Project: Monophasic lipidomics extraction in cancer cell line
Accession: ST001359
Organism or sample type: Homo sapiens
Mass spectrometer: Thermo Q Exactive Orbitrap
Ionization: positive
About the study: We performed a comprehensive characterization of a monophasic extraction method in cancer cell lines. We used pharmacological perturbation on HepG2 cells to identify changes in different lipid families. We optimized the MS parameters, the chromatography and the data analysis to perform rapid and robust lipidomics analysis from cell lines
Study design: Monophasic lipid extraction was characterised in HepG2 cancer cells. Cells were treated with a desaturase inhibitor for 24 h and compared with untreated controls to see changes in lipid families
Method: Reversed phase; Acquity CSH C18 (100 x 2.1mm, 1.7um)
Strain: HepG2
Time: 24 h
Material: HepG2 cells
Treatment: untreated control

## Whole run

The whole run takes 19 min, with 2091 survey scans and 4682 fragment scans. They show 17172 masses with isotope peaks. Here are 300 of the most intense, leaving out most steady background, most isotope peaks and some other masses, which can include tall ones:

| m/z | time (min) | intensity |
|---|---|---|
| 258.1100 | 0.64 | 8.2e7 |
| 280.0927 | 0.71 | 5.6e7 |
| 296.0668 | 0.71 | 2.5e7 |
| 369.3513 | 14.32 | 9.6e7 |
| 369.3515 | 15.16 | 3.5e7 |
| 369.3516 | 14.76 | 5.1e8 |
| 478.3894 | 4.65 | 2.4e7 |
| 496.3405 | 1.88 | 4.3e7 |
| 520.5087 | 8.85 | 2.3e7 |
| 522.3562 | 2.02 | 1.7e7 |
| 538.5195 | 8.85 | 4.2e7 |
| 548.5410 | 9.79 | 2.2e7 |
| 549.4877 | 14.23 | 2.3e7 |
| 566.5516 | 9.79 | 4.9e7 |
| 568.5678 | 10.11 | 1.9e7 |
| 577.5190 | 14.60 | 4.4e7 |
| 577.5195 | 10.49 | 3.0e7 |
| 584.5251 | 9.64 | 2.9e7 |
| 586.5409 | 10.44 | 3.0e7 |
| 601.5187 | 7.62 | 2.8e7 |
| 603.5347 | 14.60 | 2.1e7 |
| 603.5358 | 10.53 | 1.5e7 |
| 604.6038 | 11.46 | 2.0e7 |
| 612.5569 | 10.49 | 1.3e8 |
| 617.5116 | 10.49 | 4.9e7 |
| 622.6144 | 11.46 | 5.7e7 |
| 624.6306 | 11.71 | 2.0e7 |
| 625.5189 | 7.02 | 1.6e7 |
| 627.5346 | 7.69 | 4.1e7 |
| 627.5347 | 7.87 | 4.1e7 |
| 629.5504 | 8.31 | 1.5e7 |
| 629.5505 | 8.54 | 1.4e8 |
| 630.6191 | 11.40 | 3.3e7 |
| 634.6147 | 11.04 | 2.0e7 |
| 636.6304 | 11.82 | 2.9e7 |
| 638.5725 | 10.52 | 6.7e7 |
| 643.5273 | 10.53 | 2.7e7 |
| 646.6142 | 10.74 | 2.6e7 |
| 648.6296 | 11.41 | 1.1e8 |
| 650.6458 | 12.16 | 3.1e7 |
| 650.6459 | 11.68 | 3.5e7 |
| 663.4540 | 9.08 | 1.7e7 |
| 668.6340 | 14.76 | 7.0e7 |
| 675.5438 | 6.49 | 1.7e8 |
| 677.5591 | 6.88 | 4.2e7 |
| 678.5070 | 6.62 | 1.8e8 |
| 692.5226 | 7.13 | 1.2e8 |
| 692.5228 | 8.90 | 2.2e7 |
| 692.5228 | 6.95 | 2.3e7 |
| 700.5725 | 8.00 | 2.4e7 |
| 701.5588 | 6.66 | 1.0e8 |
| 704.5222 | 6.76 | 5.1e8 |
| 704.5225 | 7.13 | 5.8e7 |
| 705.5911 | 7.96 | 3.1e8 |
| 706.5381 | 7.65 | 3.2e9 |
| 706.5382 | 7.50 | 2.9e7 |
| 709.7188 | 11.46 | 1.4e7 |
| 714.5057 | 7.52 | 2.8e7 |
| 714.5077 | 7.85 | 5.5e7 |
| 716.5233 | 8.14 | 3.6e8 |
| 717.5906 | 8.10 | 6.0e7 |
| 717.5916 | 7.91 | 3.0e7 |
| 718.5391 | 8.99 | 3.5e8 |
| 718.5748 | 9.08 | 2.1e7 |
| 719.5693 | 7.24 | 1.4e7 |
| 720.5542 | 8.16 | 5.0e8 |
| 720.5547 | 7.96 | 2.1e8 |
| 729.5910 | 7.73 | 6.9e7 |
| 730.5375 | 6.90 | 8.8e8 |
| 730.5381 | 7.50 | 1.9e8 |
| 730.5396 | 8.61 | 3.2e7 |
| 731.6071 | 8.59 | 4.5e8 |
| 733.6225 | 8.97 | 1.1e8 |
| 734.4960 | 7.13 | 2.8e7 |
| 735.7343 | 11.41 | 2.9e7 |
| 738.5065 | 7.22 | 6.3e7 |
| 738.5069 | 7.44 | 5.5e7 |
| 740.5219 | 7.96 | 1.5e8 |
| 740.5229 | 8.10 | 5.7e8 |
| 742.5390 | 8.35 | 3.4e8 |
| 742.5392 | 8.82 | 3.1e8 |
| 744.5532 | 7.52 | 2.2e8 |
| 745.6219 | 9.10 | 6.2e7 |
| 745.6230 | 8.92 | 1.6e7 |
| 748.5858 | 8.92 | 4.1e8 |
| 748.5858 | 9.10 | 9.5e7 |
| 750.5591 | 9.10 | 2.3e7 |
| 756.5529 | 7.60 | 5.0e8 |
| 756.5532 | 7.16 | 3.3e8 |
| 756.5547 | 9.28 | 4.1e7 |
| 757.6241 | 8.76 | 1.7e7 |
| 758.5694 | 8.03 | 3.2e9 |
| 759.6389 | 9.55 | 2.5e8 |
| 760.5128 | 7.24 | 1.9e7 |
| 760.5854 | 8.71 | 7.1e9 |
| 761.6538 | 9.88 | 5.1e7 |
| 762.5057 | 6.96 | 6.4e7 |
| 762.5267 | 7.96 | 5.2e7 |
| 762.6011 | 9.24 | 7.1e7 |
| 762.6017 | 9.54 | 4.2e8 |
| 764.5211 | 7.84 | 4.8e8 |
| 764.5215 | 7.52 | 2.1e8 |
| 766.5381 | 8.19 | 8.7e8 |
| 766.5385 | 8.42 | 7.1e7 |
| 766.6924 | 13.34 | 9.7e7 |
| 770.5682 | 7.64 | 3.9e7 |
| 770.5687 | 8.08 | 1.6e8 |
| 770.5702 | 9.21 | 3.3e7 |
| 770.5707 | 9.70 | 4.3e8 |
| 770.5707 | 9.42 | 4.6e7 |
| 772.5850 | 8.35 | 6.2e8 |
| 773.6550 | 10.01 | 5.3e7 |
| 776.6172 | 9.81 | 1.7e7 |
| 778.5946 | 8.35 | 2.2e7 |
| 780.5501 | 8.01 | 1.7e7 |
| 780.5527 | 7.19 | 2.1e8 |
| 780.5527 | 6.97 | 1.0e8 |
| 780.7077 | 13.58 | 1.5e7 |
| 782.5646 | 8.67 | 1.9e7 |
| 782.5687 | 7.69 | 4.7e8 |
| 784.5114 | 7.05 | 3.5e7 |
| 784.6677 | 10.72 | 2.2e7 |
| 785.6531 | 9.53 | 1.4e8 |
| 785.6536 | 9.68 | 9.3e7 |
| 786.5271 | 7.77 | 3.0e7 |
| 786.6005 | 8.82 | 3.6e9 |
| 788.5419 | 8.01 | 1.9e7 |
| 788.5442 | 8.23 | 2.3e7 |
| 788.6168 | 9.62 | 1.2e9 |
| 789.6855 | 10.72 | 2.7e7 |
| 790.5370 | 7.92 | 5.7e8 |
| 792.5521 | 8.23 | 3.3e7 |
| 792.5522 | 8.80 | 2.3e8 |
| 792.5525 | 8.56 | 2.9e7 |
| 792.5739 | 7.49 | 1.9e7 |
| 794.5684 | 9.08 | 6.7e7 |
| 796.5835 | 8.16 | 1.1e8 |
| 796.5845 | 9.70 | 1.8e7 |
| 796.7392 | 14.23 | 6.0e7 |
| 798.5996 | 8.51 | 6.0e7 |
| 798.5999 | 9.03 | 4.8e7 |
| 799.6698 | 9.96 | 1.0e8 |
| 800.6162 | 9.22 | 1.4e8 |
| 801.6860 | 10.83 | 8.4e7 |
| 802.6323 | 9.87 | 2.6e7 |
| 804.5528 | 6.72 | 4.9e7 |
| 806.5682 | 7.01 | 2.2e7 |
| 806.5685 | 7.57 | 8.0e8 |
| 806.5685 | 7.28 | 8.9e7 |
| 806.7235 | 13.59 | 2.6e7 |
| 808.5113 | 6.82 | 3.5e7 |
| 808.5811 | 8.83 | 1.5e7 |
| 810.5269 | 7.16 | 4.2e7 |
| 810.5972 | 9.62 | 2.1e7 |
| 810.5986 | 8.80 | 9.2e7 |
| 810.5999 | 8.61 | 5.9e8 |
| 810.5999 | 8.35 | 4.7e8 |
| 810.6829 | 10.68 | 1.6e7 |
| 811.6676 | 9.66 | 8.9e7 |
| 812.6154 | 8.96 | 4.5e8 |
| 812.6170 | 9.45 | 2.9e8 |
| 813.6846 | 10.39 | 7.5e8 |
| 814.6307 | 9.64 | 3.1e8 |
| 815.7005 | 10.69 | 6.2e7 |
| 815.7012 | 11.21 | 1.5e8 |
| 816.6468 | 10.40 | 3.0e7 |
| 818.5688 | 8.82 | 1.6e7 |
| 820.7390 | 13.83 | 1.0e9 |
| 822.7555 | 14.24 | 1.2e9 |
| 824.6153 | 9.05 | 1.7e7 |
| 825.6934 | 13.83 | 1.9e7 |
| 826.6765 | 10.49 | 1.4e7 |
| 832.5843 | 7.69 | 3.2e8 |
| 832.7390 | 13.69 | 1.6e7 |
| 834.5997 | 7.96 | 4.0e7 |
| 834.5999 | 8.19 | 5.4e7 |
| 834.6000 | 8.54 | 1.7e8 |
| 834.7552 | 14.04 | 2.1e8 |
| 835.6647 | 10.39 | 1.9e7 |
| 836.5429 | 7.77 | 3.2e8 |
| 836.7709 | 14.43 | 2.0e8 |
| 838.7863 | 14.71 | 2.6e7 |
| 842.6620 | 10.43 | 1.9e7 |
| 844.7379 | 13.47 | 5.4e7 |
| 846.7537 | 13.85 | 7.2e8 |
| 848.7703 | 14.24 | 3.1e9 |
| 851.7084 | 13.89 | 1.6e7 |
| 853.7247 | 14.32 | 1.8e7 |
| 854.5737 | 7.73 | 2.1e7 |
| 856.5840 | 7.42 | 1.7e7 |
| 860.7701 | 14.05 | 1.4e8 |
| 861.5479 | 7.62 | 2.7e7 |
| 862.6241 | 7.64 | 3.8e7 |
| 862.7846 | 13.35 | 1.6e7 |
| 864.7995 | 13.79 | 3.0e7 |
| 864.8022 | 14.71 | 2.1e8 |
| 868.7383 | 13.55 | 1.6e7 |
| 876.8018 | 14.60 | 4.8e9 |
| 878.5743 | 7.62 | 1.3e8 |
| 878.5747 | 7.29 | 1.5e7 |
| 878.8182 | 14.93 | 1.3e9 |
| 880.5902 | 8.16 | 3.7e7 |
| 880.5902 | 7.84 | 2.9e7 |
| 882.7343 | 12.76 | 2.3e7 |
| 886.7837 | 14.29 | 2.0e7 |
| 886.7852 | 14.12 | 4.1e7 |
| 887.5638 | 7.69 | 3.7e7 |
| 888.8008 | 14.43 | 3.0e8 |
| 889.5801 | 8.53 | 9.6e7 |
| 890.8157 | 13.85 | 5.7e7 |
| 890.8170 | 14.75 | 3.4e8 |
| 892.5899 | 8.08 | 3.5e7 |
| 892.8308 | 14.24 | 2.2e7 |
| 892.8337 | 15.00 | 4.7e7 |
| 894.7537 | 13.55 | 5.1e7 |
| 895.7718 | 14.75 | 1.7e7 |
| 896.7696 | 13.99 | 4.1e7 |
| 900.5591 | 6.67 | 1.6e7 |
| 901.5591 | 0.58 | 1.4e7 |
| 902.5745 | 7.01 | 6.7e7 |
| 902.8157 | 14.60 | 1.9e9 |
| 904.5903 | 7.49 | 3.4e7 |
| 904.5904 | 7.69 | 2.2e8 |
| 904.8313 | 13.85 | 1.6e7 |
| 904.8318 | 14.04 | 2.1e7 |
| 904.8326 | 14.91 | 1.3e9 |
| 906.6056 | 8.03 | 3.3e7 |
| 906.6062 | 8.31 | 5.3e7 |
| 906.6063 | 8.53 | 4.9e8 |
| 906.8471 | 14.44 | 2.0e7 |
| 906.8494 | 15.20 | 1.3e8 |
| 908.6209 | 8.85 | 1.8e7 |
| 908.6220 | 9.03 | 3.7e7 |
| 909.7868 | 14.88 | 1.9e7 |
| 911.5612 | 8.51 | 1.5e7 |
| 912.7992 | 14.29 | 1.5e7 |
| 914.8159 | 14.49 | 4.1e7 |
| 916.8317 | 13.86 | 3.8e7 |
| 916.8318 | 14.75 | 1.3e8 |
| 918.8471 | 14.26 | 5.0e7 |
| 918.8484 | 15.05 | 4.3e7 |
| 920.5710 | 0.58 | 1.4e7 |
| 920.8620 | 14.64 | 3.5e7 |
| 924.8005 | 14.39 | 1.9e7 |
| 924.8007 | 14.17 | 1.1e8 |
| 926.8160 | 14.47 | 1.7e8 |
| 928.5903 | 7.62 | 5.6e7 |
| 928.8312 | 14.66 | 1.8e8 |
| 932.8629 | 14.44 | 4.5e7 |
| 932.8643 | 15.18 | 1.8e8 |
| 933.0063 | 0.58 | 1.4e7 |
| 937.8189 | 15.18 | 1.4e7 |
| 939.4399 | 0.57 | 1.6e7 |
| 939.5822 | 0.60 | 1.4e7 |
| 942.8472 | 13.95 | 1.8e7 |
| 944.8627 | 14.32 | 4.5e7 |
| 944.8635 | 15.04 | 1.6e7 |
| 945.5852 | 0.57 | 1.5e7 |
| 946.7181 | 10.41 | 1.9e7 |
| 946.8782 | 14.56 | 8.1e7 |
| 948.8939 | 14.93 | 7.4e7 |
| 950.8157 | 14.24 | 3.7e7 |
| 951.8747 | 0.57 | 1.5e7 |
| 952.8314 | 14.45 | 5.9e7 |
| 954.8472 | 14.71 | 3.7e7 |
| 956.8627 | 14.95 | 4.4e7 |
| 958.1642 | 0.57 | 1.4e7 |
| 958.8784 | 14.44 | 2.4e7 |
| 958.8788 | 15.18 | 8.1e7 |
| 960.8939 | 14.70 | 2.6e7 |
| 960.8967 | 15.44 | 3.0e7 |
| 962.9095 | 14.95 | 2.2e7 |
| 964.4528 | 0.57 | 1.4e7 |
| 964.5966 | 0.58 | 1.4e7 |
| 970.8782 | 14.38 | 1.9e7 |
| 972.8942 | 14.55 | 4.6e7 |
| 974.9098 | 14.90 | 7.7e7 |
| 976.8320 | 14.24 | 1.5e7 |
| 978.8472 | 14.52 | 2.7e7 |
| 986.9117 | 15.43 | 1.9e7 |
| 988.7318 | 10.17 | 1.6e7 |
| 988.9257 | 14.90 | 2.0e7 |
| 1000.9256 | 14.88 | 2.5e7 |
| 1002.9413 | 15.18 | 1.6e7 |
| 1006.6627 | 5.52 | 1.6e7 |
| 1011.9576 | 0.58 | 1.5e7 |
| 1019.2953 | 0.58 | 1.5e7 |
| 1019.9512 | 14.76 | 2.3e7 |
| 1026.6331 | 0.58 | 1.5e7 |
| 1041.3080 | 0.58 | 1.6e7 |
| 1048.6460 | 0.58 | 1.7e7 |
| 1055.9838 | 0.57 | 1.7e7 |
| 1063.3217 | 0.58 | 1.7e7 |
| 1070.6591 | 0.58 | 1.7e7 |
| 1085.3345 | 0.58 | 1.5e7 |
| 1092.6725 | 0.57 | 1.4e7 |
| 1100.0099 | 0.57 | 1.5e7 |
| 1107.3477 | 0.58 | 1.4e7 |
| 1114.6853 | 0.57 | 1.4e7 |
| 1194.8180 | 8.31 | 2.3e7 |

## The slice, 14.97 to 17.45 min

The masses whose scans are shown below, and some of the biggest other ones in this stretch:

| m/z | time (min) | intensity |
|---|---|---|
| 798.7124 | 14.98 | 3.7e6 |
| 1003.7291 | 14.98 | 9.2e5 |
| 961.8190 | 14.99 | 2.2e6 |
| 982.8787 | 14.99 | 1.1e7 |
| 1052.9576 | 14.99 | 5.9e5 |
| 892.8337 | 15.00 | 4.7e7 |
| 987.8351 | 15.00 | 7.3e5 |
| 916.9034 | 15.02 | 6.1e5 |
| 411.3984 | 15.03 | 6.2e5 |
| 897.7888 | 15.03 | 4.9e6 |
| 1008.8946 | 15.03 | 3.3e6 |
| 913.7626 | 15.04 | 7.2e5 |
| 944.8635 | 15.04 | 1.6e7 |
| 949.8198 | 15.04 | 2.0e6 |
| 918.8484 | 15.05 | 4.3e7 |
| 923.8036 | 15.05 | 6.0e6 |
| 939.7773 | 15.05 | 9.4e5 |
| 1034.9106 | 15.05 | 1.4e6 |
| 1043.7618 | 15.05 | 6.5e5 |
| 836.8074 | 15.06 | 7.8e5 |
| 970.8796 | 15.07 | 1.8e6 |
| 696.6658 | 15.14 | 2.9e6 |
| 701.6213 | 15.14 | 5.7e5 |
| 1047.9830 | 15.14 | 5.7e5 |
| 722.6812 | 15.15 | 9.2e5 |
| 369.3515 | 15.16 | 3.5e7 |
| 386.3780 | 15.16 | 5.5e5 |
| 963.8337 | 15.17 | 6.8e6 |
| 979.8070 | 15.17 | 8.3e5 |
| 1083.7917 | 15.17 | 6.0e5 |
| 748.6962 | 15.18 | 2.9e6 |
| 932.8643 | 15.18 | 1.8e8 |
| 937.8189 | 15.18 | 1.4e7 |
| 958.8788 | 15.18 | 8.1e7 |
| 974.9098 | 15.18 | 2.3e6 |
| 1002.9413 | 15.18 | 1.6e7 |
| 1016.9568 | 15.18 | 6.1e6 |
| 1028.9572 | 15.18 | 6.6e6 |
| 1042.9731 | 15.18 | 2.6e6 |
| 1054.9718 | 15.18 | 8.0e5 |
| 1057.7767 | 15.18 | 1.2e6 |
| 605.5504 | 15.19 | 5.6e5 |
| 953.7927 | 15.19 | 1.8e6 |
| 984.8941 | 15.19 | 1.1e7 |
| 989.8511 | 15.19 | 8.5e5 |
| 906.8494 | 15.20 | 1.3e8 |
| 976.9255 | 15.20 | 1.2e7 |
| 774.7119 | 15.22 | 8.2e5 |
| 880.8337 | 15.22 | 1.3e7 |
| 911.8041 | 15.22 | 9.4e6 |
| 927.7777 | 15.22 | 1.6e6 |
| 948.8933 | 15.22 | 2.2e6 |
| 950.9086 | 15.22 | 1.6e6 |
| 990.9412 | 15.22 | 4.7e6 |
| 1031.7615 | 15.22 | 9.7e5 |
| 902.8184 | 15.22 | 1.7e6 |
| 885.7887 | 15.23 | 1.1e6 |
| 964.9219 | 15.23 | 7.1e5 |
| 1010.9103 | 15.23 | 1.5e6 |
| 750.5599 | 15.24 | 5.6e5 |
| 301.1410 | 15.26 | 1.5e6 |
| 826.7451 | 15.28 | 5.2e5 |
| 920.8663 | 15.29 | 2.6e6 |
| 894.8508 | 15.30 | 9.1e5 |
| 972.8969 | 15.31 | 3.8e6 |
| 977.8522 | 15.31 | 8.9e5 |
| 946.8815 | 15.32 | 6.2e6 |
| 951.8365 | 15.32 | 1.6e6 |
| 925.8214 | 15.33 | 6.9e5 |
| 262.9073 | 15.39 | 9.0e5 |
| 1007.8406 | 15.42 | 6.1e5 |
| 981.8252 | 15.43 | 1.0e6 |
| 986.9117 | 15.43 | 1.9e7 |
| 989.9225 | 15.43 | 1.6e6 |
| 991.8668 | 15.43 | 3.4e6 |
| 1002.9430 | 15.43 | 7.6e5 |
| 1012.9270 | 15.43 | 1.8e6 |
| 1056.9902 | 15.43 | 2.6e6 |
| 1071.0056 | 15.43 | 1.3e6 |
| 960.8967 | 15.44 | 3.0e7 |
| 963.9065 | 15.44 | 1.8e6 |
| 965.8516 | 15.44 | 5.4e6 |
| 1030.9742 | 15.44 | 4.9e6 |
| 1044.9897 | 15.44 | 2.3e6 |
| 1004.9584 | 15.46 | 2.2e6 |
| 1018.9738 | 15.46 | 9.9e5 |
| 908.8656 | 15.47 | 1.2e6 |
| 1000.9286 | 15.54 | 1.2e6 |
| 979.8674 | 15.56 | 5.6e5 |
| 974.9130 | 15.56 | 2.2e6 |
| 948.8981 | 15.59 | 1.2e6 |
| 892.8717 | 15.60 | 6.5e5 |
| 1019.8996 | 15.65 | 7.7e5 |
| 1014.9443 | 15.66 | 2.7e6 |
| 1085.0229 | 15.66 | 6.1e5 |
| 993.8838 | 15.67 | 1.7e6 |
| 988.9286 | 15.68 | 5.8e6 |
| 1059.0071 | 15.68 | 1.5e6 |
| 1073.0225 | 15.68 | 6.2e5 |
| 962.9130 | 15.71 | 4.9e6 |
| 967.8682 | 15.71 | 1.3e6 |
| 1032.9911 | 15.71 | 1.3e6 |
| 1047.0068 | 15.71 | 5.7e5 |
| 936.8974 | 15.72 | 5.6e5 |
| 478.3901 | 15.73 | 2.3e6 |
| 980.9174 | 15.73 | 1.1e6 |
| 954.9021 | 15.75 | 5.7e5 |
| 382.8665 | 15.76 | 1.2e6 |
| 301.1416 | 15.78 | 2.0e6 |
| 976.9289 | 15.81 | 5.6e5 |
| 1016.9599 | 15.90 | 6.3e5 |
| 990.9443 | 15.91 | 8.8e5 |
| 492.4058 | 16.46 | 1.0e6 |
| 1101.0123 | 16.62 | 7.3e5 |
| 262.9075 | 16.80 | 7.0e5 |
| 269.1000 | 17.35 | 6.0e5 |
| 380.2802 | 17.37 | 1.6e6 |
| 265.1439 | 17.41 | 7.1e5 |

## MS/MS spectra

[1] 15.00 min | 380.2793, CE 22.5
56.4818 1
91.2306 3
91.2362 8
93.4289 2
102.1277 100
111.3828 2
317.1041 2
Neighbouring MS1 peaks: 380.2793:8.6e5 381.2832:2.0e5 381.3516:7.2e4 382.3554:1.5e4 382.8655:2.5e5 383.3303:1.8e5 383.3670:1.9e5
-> Tentative composition C22H38NO4+. This scan alone may not settle the call. Confidence 0.88.

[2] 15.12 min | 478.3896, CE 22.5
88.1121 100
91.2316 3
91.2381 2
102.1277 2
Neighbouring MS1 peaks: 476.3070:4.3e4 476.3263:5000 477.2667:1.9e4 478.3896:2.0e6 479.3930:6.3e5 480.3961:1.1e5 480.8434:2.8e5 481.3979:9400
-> The ion is C29H52NO4+. Confidence 0.97.

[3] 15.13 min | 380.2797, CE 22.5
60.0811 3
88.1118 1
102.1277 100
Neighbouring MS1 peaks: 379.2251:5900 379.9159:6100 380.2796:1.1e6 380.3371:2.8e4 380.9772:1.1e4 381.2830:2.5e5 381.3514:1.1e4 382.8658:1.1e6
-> Tentative composition C22H38NO4+. This scan alone may not settle the call. Confidence 0.88.

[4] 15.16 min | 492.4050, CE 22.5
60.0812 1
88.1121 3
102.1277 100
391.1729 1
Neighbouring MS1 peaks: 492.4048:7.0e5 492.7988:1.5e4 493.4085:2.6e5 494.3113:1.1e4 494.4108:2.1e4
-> Tentative composition C30H54NO4+. Confidence 0.80.

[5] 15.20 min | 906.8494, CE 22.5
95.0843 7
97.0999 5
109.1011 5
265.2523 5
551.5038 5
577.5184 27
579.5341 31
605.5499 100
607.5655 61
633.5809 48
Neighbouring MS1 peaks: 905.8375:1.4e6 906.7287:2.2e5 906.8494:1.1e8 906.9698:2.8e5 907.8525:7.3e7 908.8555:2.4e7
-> Level 3: TG 54:1 | C57H108O6 | [M+NH4]+.

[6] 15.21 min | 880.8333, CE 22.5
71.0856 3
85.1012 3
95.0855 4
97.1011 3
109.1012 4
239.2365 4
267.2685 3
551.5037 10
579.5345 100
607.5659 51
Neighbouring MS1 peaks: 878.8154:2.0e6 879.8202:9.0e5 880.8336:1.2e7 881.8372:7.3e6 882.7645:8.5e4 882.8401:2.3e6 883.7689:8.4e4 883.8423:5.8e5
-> Lipid: TG 52:0 (C55H106O6, [M+NH4]+).

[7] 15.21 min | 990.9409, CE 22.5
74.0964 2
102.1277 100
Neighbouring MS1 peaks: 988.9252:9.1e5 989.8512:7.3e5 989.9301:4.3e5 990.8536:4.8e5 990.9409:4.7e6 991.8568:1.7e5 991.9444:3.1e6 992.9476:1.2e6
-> Tentative composition C63H124NO6+. This scan alone may not settle the call. Confidence 0.77.

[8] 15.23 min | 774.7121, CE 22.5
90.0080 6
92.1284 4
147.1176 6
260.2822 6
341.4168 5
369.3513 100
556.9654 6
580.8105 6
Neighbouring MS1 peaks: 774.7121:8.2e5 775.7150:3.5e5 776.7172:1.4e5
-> Likely the lipid CE 26:4 (C53H88O2, [M+NH4]+). Confidence 0.81.

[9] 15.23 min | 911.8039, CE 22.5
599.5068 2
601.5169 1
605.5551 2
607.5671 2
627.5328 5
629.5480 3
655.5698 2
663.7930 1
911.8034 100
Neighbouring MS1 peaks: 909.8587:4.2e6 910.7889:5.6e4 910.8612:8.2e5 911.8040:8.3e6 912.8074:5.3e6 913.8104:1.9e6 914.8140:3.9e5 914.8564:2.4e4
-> Elutes with scan 5, and together they fit one molecule, C57H108O6, as [M+NH4]+ there and [M+Na]+ here. So this ion is probably C57H108NaO6+.

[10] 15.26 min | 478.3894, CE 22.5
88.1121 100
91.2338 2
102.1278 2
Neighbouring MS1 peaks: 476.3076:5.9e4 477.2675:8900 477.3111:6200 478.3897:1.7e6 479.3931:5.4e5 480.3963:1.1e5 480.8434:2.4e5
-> The ion is C29H52NO4+. Confidence 0.97.

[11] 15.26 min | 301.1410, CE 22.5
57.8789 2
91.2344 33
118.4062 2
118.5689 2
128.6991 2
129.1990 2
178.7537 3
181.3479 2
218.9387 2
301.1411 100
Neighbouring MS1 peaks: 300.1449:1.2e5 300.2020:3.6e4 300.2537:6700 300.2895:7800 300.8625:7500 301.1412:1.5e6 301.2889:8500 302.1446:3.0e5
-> The ion is C16H22NaO4+. This ion alone may not settle the call.

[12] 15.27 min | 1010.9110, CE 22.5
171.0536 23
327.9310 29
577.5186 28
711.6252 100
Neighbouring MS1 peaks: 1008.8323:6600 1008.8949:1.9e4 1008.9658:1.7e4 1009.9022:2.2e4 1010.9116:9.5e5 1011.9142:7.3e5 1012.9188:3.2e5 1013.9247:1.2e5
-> Tentative composition C65H120NO6+. Confidence 0.90. Likely class: Glycerolipids.

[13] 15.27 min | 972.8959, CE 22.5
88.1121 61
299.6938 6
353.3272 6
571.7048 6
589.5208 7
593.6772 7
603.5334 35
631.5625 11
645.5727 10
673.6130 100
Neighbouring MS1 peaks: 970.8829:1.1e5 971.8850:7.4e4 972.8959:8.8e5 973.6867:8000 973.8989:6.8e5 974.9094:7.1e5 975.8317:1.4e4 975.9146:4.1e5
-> The ion is C62H118NO6+. Confidence 0.99. Likely class: Glycerolipids.

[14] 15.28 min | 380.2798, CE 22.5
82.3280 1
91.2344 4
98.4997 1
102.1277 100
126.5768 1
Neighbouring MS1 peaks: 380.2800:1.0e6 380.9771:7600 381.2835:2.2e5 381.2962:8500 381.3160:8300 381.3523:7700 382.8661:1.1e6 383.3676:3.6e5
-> Tentative composition C22H38NO4+. This scan alone may not settle the call. Confidence 0.82.

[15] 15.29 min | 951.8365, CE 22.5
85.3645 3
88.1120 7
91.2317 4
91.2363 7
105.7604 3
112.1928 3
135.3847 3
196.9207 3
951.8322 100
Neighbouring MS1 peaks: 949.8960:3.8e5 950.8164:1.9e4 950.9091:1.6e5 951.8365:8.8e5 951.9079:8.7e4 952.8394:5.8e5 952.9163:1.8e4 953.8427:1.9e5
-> The ion is C60H112NaO6+. This ion alone may not settle the call.

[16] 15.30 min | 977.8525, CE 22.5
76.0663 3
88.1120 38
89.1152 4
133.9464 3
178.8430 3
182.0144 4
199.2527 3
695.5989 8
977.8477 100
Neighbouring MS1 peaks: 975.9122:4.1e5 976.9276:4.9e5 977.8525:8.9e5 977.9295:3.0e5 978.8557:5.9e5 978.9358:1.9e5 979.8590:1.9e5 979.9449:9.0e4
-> The ion is C62H114NaO6+. This ion alone may not settle the call.

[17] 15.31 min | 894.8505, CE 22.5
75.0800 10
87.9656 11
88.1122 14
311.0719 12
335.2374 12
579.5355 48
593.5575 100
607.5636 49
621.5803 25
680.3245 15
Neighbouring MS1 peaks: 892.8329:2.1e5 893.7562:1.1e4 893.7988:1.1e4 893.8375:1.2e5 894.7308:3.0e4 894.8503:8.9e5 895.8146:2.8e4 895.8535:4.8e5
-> The ion is C56H112NO6+.

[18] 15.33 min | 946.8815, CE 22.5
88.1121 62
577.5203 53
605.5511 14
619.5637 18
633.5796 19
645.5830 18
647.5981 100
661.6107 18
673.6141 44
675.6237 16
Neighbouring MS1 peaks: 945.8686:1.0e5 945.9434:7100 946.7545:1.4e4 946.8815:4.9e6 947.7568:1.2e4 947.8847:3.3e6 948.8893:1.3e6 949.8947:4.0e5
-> The ion is C60H116NO6+. Confidence 0.99. Likely class: Glycerolipids.

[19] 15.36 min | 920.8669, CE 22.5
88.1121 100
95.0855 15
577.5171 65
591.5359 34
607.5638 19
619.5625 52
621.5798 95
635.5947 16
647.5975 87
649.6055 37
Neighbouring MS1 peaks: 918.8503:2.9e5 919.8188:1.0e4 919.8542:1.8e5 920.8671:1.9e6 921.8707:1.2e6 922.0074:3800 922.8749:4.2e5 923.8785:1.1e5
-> The ion is C58H114NO6+. Confidence 0.98. Likely class: Glycerolipids.

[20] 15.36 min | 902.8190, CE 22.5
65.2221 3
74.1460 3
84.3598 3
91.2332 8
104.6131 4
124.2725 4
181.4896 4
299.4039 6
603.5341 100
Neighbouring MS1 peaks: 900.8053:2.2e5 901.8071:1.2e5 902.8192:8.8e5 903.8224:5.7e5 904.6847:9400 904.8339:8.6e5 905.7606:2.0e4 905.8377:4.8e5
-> Tentative composition C57H108NO6+.

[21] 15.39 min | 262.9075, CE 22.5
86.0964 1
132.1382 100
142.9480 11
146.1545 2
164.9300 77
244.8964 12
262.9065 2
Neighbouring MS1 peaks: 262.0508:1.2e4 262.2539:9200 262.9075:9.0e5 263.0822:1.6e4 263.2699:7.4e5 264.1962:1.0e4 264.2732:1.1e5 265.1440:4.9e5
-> Likely inorganic or metal-containing ion. Confidence 0.80.

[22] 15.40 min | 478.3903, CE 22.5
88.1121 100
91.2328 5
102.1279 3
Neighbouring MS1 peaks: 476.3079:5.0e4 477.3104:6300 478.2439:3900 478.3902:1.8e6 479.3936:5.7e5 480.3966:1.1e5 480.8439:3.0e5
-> The ion is C29H52NO4+. Confidence 0.97.

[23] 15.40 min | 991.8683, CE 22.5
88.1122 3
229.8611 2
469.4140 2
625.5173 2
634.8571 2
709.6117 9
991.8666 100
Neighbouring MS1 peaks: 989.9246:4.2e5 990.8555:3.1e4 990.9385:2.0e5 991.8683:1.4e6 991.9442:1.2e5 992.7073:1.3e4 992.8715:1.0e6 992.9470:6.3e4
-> Tentative composition C63H116NaO6+.

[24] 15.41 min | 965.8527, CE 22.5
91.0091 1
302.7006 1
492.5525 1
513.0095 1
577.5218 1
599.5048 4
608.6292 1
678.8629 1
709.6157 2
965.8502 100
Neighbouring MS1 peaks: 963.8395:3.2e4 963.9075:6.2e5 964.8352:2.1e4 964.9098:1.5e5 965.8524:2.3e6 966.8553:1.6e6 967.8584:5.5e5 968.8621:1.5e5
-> The ion is C61H114NaO6+. This ion alone may not settle the call.

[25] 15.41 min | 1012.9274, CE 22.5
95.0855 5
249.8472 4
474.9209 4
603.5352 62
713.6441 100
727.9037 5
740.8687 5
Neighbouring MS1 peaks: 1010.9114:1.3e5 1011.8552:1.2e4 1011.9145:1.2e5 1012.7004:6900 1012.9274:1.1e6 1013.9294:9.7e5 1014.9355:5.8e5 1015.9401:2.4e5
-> Level 3: TG 62:4 | C65H118O6 | [M+NH4]+. Only the total of carbons and double bonds is known.

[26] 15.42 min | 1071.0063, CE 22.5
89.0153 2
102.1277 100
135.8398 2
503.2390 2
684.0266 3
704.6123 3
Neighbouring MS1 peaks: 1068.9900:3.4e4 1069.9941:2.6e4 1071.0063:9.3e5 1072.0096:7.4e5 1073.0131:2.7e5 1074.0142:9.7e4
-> Tentative composition C69H132NO6+. Confidence 0.63.

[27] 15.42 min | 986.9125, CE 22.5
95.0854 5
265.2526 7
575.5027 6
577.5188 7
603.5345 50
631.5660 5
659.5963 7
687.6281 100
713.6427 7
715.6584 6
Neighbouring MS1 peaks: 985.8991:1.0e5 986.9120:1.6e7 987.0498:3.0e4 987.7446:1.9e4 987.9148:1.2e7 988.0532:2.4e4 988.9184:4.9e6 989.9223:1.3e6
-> Elutes with scan 23, and together they fit one molecule, C63H116O6, as [M+Na]+ there and [M+NH4]+ here. Lipid: TG 60:3 (C63H116O6, [M+NH4]+).

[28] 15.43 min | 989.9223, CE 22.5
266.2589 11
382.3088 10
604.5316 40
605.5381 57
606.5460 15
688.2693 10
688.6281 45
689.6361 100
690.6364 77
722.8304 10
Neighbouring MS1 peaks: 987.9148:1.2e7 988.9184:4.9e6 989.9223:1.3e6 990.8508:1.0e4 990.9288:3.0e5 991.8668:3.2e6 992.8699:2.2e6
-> Tentative composition C62H121N2O6+. This ion alone may not settle the call. Confidence 0.71.

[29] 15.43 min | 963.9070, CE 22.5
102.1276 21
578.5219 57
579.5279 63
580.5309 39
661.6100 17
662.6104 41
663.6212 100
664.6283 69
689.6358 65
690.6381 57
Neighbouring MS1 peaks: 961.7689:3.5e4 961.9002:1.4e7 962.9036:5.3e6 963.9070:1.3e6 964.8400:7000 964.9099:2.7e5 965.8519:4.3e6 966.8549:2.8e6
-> The ion is C60H119N2O6+. This ion alone may not settle the call.

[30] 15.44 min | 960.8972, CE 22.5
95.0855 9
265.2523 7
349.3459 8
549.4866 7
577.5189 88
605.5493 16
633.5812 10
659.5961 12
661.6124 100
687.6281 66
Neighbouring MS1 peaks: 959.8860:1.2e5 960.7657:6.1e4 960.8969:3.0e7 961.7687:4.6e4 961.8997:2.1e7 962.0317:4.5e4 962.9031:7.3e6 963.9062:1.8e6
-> Comes out with scan 24, and together they fit one molecule, C61H114O6, as [M+Na]+ there and [M+NH4]+ here. [M+NH4]+ of TG 58:2, C61H114O6 (rule-based lipid annotation).

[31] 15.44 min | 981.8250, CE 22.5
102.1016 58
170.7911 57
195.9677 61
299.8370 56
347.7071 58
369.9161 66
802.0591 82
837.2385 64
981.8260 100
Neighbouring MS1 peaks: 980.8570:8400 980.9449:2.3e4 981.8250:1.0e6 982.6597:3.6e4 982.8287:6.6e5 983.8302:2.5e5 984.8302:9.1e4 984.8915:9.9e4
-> Appears at about the same time as scan 30, and the two masses fit one molecule, C61H114O6, as [M+NH4]+ there and [M+K]+ here. That would make the ion C61H114KO6+.

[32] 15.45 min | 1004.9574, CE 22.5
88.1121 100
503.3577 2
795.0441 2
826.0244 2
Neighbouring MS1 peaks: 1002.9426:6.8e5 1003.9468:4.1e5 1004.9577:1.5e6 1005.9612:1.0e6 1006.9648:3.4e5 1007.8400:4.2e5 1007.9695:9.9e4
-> Tentative composition C64H126NO6+. Confidence 0.78.

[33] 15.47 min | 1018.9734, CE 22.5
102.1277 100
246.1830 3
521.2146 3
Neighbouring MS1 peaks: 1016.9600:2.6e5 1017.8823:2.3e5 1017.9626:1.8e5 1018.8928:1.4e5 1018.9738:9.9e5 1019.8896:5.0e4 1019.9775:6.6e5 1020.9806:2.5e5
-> Tentative composition C65H128NO6+. Confidence 0.75.

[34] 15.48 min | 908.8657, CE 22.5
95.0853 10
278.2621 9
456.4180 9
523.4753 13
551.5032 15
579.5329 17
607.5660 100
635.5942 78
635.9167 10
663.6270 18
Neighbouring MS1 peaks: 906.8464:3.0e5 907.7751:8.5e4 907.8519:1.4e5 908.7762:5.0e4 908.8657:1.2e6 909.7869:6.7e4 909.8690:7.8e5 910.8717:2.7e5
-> Level 3: TG 54:0 | C57H110O6 | [M+NH4]+.

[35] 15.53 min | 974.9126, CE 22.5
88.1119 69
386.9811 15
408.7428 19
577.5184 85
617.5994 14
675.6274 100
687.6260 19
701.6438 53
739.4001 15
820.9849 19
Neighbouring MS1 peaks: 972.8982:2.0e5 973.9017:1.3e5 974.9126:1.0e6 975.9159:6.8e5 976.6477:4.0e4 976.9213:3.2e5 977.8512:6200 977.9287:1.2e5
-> Formula only (level 4): ion C62H120NO6+; adduct uncertain.

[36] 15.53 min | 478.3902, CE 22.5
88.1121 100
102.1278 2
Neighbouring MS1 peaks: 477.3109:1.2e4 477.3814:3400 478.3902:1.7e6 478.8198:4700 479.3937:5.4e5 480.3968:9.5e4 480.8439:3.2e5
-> The ion is C29H52NO4+. Confidence 0.97.

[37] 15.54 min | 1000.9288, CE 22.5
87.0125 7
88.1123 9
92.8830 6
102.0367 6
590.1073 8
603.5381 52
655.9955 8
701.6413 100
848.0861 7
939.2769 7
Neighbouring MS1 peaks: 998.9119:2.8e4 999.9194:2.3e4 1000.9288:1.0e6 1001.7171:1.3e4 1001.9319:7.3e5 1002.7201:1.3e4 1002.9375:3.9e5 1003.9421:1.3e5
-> Lipid: TG 61:3 (C64H118O6, [M+NH4]+).

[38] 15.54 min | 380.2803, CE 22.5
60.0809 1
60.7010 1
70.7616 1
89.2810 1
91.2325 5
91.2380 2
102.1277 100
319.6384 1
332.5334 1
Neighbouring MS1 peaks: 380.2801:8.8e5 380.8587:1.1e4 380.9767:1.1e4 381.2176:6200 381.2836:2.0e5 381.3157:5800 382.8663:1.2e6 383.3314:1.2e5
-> Tentative composition C22H38NO4+. This scan alone may not settle the call. Confidence 0.70.

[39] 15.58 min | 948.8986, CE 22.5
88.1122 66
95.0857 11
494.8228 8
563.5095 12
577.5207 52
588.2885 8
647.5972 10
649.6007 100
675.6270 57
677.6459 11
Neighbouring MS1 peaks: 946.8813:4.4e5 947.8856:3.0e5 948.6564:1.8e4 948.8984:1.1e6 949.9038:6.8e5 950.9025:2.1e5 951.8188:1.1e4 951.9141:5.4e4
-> The ion is C60H118NO6+. Confidence 0.92. Likely class: Glycerolipids.

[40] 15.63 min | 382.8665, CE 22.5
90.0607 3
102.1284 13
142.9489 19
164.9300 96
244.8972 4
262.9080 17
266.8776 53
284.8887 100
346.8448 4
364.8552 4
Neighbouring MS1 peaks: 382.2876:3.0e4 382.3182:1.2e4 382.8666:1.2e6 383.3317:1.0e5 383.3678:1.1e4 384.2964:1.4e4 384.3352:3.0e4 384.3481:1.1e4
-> Likely inorganic or metal-containing ion. Confidence 0.80.

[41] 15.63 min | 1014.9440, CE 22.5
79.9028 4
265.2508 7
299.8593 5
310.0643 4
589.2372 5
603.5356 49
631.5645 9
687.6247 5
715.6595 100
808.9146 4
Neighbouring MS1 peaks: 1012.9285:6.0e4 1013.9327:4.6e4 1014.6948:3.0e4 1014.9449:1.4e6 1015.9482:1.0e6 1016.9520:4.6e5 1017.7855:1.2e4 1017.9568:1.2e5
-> Lipid: TG 62:3 (C65H120O6, [M+NH4]+).

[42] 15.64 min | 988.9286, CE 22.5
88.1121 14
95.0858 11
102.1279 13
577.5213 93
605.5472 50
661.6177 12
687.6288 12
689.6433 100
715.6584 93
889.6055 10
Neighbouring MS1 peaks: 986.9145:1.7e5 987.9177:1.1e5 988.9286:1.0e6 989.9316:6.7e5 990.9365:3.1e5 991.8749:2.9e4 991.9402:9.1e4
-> The ion is C63H122NO6+. Confidence 1.00. Likely class: Glycerolipids.

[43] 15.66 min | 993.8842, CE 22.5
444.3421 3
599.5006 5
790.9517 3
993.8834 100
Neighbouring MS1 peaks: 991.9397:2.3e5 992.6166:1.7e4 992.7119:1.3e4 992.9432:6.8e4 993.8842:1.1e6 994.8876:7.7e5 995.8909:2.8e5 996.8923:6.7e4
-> Tentative composition C63H118NaO6+.

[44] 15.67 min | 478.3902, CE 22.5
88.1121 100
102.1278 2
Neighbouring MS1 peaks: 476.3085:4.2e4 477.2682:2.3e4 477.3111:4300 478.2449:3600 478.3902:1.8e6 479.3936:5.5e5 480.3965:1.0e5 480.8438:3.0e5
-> The ion is C29H52NO4+. Confidence 0.97.

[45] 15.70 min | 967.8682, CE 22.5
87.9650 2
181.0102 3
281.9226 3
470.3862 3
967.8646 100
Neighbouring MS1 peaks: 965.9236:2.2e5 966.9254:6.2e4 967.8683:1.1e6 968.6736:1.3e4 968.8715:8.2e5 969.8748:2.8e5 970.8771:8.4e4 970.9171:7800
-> The ion is C61H116NaO6+. This ion alone may not settle the call.

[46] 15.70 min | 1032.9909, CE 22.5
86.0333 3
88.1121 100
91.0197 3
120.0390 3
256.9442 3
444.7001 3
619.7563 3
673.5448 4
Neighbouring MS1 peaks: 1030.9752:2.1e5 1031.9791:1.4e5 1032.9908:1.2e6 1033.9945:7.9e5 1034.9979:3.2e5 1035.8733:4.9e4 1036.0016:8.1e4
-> Tentative composition C66H130NO6+. Confidence 0.56.

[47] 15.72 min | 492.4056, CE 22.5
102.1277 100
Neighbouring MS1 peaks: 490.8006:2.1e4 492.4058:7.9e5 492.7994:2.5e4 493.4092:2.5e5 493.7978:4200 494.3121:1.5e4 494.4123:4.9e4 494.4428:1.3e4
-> Tentative composition C30H54NO4+. This scan alone may not settle the call. Confidence 0.76.

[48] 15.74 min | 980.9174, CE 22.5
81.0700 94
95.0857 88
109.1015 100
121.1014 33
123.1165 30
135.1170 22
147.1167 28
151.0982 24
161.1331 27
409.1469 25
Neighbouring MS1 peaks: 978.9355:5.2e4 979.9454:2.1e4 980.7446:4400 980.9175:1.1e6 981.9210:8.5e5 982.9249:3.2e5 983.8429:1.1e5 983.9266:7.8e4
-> By mass alone: 123.1165 C9H15+, 121.1014 C9H13+, 109.1015 C8H13+, 95.0857 C7H11+, 81.0700 C6H9+.

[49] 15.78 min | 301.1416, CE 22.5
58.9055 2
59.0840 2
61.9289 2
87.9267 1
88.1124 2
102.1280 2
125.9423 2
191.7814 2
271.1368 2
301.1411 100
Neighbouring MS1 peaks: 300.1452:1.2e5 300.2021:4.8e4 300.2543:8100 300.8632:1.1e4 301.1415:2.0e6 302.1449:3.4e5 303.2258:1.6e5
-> The ion is C16H22NaO4+. This ion alone may not settle the call.

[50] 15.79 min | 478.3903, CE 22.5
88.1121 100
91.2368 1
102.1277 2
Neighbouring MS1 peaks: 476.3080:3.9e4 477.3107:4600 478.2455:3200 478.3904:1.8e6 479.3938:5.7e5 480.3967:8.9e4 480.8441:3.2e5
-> The ion is C29H52NO4+. Confidence 0.97.

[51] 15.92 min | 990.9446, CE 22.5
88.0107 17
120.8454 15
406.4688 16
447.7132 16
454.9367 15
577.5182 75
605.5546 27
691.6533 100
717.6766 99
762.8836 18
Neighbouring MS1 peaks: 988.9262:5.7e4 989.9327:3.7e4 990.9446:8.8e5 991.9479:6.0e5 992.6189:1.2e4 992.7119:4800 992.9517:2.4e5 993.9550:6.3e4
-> The ion is C63H124NO6+.

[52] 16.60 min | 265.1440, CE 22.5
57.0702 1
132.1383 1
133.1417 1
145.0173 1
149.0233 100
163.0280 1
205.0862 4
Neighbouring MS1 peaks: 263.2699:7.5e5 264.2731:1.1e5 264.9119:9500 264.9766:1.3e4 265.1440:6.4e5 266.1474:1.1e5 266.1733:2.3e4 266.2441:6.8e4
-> C15H21O4+; most likely C15H20O4 as [M+H]+. No structure assigned. Confidence 0.81. Likely class: Benzene and substituted derivatives.
Possible structures for C15H20O4 [M+H]+ (probability):
CCCCOC(=O)c1ccccc1C(=O)OCCC 44%
other 56%

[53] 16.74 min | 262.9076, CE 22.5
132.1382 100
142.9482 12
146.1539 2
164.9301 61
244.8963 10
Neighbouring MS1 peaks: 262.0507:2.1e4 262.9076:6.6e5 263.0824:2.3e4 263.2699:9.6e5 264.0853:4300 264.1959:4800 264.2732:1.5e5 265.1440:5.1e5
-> Likely inorganic or metal-containing ion. Confidence 0.80. The spectrum may be mixed.

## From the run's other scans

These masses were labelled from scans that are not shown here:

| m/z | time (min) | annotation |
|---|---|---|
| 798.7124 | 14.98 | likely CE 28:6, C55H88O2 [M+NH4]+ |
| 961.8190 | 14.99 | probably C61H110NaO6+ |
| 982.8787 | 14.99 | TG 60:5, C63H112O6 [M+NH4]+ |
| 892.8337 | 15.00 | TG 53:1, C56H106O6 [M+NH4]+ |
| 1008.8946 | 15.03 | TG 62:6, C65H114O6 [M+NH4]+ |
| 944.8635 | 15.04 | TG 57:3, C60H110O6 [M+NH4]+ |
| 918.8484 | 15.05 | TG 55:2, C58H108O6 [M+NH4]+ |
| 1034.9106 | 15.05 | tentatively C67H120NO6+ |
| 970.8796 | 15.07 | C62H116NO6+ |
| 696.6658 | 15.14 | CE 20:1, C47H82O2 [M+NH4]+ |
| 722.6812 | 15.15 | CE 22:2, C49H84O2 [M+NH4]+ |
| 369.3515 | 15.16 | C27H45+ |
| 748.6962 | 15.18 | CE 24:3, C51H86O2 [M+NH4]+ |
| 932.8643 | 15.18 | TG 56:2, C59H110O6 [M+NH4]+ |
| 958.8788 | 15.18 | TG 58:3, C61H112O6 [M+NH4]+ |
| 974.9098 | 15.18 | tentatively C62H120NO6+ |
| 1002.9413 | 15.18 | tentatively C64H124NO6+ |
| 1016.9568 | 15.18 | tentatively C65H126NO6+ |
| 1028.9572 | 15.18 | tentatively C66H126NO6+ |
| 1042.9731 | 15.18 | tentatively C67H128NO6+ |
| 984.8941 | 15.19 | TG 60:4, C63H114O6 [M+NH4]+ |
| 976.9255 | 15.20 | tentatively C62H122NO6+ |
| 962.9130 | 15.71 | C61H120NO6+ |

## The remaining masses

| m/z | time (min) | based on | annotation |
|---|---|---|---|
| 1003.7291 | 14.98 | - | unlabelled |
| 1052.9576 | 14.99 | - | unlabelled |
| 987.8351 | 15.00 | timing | probably [M+Na]+ of the molecule that gives 982.8787 (TG 60:5) |
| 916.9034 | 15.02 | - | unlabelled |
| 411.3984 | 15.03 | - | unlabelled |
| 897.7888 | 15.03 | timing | probably [M+Na]+ of the molecule that gives 892.8337 (TG 53:1) |
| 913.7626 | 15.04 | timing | probably [M+K]+ of the molecule that gives 892.8337 (TG 53:1) |
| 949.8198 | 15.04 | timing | probably [M+Na]+ of the molecule that gives 944.8635 (TG 57:3) |
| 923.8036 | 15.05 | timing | probably [M+Na]+ of the molecule that gives 918.8484 (TG 55:2) |
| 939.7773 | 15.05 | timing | probably [M+K]+ of the molecule that gives 918.8484 (TG 55:2) |
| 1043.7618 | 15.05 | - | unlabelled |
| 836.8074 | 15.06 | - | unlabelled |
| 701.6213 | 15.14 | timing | probably [M+Na]+ of the molecule that gives 696.6658 (CE 20:1) |
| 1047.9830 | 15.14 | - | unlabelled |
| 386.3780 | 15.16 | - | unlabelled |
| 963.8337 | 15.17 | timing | probably [M+Na]+ of the molecule that gives 958.8788 (TG 58:3) |
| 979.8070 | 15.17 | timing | probably [M+K]+ of the molecule that gives 958.8788 (TG 58:3) |
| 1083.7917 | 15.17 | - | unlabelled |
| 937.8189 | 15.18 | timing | probably [M+Na]+ of the molecule that gives 932.8643 (TG 56:2) |
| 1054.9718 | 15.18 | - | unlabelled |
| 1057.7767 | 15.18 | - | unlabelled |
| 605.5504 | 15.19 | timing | probably an in-source fragment of the molecule that gives 906.8494 (TG 54:1) |
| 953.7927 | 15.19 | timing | probably [M+K]+ of the molecule that gives 932.8643 (TG 56:2) |
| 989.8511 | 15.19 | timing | probably [M+Na]+ of the molecule that gives 984.8941 (TG 60:4) |
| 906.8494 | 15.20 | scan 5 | TG 54:1, C57H108O6 [M+NH4]+ |
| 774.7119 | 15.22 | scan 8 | likely CE 26:4, C53H88O2 [M+NH4]+ |
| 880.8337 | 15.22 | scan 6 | TG 52:0, C55H106O6 [M+NH4]+ |
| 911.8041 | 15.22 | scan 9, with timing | probably [M+Na]+ of the molecule that gives 906.8494 (TG 54:1) |
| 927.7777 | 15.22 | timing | probably [M+K]+ of the molecule that gives 906.8494 (TG 54:1) |
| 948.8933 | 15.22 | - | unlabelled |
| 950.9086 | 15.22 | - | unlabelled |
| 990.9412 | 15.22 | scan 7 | tentatively C63H124NO6+ |
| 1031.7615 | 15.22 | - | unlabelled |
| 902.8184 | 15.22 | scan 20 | tentatively C57H108NO6+ |
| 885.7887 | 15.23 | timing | probably [M+Na]+ of the molecule that gives 880.8337 (TG 52:0) |
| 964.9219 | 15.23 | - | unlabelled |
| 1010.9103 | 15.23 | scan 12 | tentatively C65H120NO6+ |
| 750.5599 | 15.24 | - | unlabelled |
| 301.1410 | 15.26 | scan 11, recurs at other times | probably C16H22NaO4+ (perhaps background, or a peak's tail) |
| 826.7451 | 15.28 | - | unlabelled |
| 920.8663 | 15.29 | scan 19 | C58H114NO6+ |
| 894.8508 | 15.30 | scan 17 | probably C56H112NO6+ |
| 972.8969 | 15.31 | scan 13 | C62H118NO6+ |
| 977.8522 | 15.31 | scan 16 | probably C62H114NaO6+ |
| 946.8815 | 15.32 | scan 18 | C60H116NO6+ |
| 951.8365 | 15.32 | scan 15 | probably C60H112NaO6+ |
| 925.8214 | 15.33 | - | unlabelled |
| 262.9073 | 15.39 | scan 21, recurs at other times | probably an inorganic or metal-containing ion (perhaps background, or a peak's tail) |
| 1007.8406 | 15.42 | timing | probably [M+K]+ of the molecule that gives 986.9117 (TG 60:3) |
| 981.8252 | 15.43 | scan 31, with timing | probably [M+K]+ of the molecule that gives 960.8967 (TG 58:2) |
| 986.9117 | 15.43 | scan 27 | TG 60:3, C63H116O6 [M+NH4]+ |
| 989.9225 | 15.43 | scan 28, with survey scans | probably an isotope peak of 986.9117, and not the ion that its scan alone suggests |
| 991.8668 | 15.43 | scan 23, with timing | probably [M+Na]+ of the molecule that gives 986.9117 (TG 60:3) |
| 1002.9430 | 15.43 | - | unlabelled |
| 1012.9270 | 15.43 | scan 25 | TG 62:4, C65H118O6 [M+NH4]+ |
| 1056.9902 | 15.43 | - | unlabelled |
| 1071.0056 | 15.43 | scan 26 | tentatively C69H132NO6+ |
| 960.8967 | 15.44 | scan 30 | TG 58:2, C61H114O6 [M+NH4]+ |
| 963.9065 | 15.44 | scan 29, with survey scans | probably an isotope peak of 960.8967, and not the ion that its scan alone suggests |
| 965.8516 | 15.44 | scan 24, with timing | probably [M+Na]+ of the molecule that gives 960.8967 (TG 58:2) |
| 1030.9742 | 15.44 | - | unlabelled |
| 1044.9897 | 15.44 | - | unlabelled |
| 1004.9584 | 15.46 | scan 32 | tentatively C64H126NO6+ |
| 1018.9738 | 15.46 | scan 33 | tentatively C65H128NO6+ |
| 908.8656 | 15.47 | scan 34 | TG 54:0, C57H110O6 [M+NH4]+ |
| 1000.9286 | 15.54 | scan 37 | TG 61:3, C64H118O6 [M+NH4]+ |
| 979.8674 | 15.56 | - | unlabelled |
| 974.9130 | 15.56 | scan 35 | C62H120NO6+ |
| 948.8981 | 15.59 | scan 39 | C60H118NO6+ |
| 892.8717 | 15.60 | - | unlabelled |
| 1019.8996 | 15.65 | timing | probably [M+Na]+ of the molecule that gives 1014.9443 (TG 62:3) |
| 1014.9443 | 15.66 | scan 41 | TG 62:3, C65H120O6 [M+NH4]+ |
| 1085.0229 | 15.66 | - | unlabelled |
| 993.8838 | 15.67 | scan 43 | tentatively C63H118NaO6+ |
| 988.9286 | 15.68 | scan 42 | C63H122NO6+ |
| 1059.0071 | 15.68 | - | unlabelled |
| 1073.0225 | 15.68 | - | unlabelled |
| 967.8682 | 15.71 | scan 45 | probably C61H116NaO6+ |
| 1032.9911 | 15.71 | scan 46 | tentatively C66H130NO6+ |
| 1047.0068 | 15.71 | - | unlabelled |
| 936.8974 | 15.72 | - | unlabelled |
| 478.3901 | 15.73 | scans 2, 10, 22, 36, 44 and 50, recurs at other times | C29H52NO4+ (perhaps background, or a peak's tail) |
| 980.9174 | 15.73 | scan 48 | unlabelled |
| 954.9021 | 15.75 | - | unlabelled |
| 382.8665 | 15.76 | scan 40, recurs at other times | probably an inorganic or metal-containing ion (perhaps background, or a peak's tail) |
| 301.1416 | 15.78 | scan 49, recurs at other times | probably C16H22NaO4+ (perhaps background, or a peak's tail) |
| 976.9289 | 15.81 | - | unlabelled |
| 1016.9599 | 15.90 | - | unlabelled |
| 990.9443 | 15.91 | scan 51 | probably C63H124NO6+ |
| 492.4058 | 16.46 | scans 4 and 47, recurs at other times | tentatively C30H54NO4+ (perhaps background, or a peak's tail) |
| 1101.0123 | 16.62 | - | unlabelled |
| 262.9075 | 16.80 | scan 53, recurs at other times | probably an inorganic or metal-containing ion (perhaps background, or a peak's tail) |
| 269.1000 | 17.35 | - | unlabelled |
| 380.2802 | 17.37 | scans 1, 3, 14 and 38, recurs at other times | tentatively C22H38NO4+ (perhaps background, or a peak's tail) |
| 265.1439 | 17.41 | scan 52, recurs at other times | probably C15H20O4 [M+H]+ (perhaps background, or a peak's tail) |

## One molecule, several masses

- At 14.99 min, 2 masses probably come from one molecule, TG 60:5 (C63H112O6): 982.8787 [M+NH4]+ and 987.8351 [M+Na]+.
- At 15.00 min, 3 masses probably come from one molecule, TG 53:1 (C56H106O6): 892.8337 [M+NH4]+, 897.7888 [M+Na]+ and 913.7626 [M+K]+.
- At 15.04 min, 2 masses probably come from one molecule, TG 57:3 (C60H110O6): 944.8635 [M+NH4]+ and 949.8198 [M+Na]+.
- At 15.05 min, 3 masses probably come from one molecule, TG 55:2 (C58H108O6): 918.8484 [M+NH4]+, 923.8036 [M+Na]+ and 939.7773 [M+K]+.
- At 15.14 min, 2 masses probably come from one molecule, CE 20:1 (C47H82O2): 696.6658 [M+NH4]+ and 701.6213 [M+Na]+.
- At 15.18 min, 3 masses probably come from one molecule, TG 56:2 (C59H110O6): 932.8643 [M+NH4]+, 937.8189 [M+Na]+ and 953.7927 [M+K]+.
- At 15.18 min, 3 masses probably come from one molecule, TG 58:3 (C61H112O6): 958.8788 [M+NH4]+, 963.8337 [M+Na]+ and 979.8070 [M+K]+.
- At 15.19 min, 2 masses probably come from one molecule, TG 60:4 (C63H114O6): 984.8941 [M+NH4]+ and 989.8511 [M+Na]+.
- At 15.20 min, 4 masses probably come from one molecule, TG 54:1 (C57H108O6): 906.8494 [M+NH4]+, 911.8041 [M+Na]+, 927.7777 [M+K]+ and 605.5504 fragment.
- At 15.22 min, 2 masses probably come from one molecule, TG 52:0 (C55H106O6): 880.8337 [M+NH4]+ and 885.7887 [M+Na]+.
- At 15.43 min, 3 masses probably come from one molecule, TG 60:3 (C63H116O6): 986.9117 [M+NH4]+, 991.8668 [M+Na]+ and 1007.8406 [M+K]+.
- At 15.44 min, 3 masses probably come from one molecule, TG 58:2 (C61H114O6): 960.8967 [M+NH4]+, 965.8516 [M+Na]+ and 981.8252 [M+K]+.
- At 15.66 min, 2 masses probably come from one molecule, TG 62:3 (C65H120O6): 1014.9443 [M+NH4]+ and 1019.8996 [M+Na]+.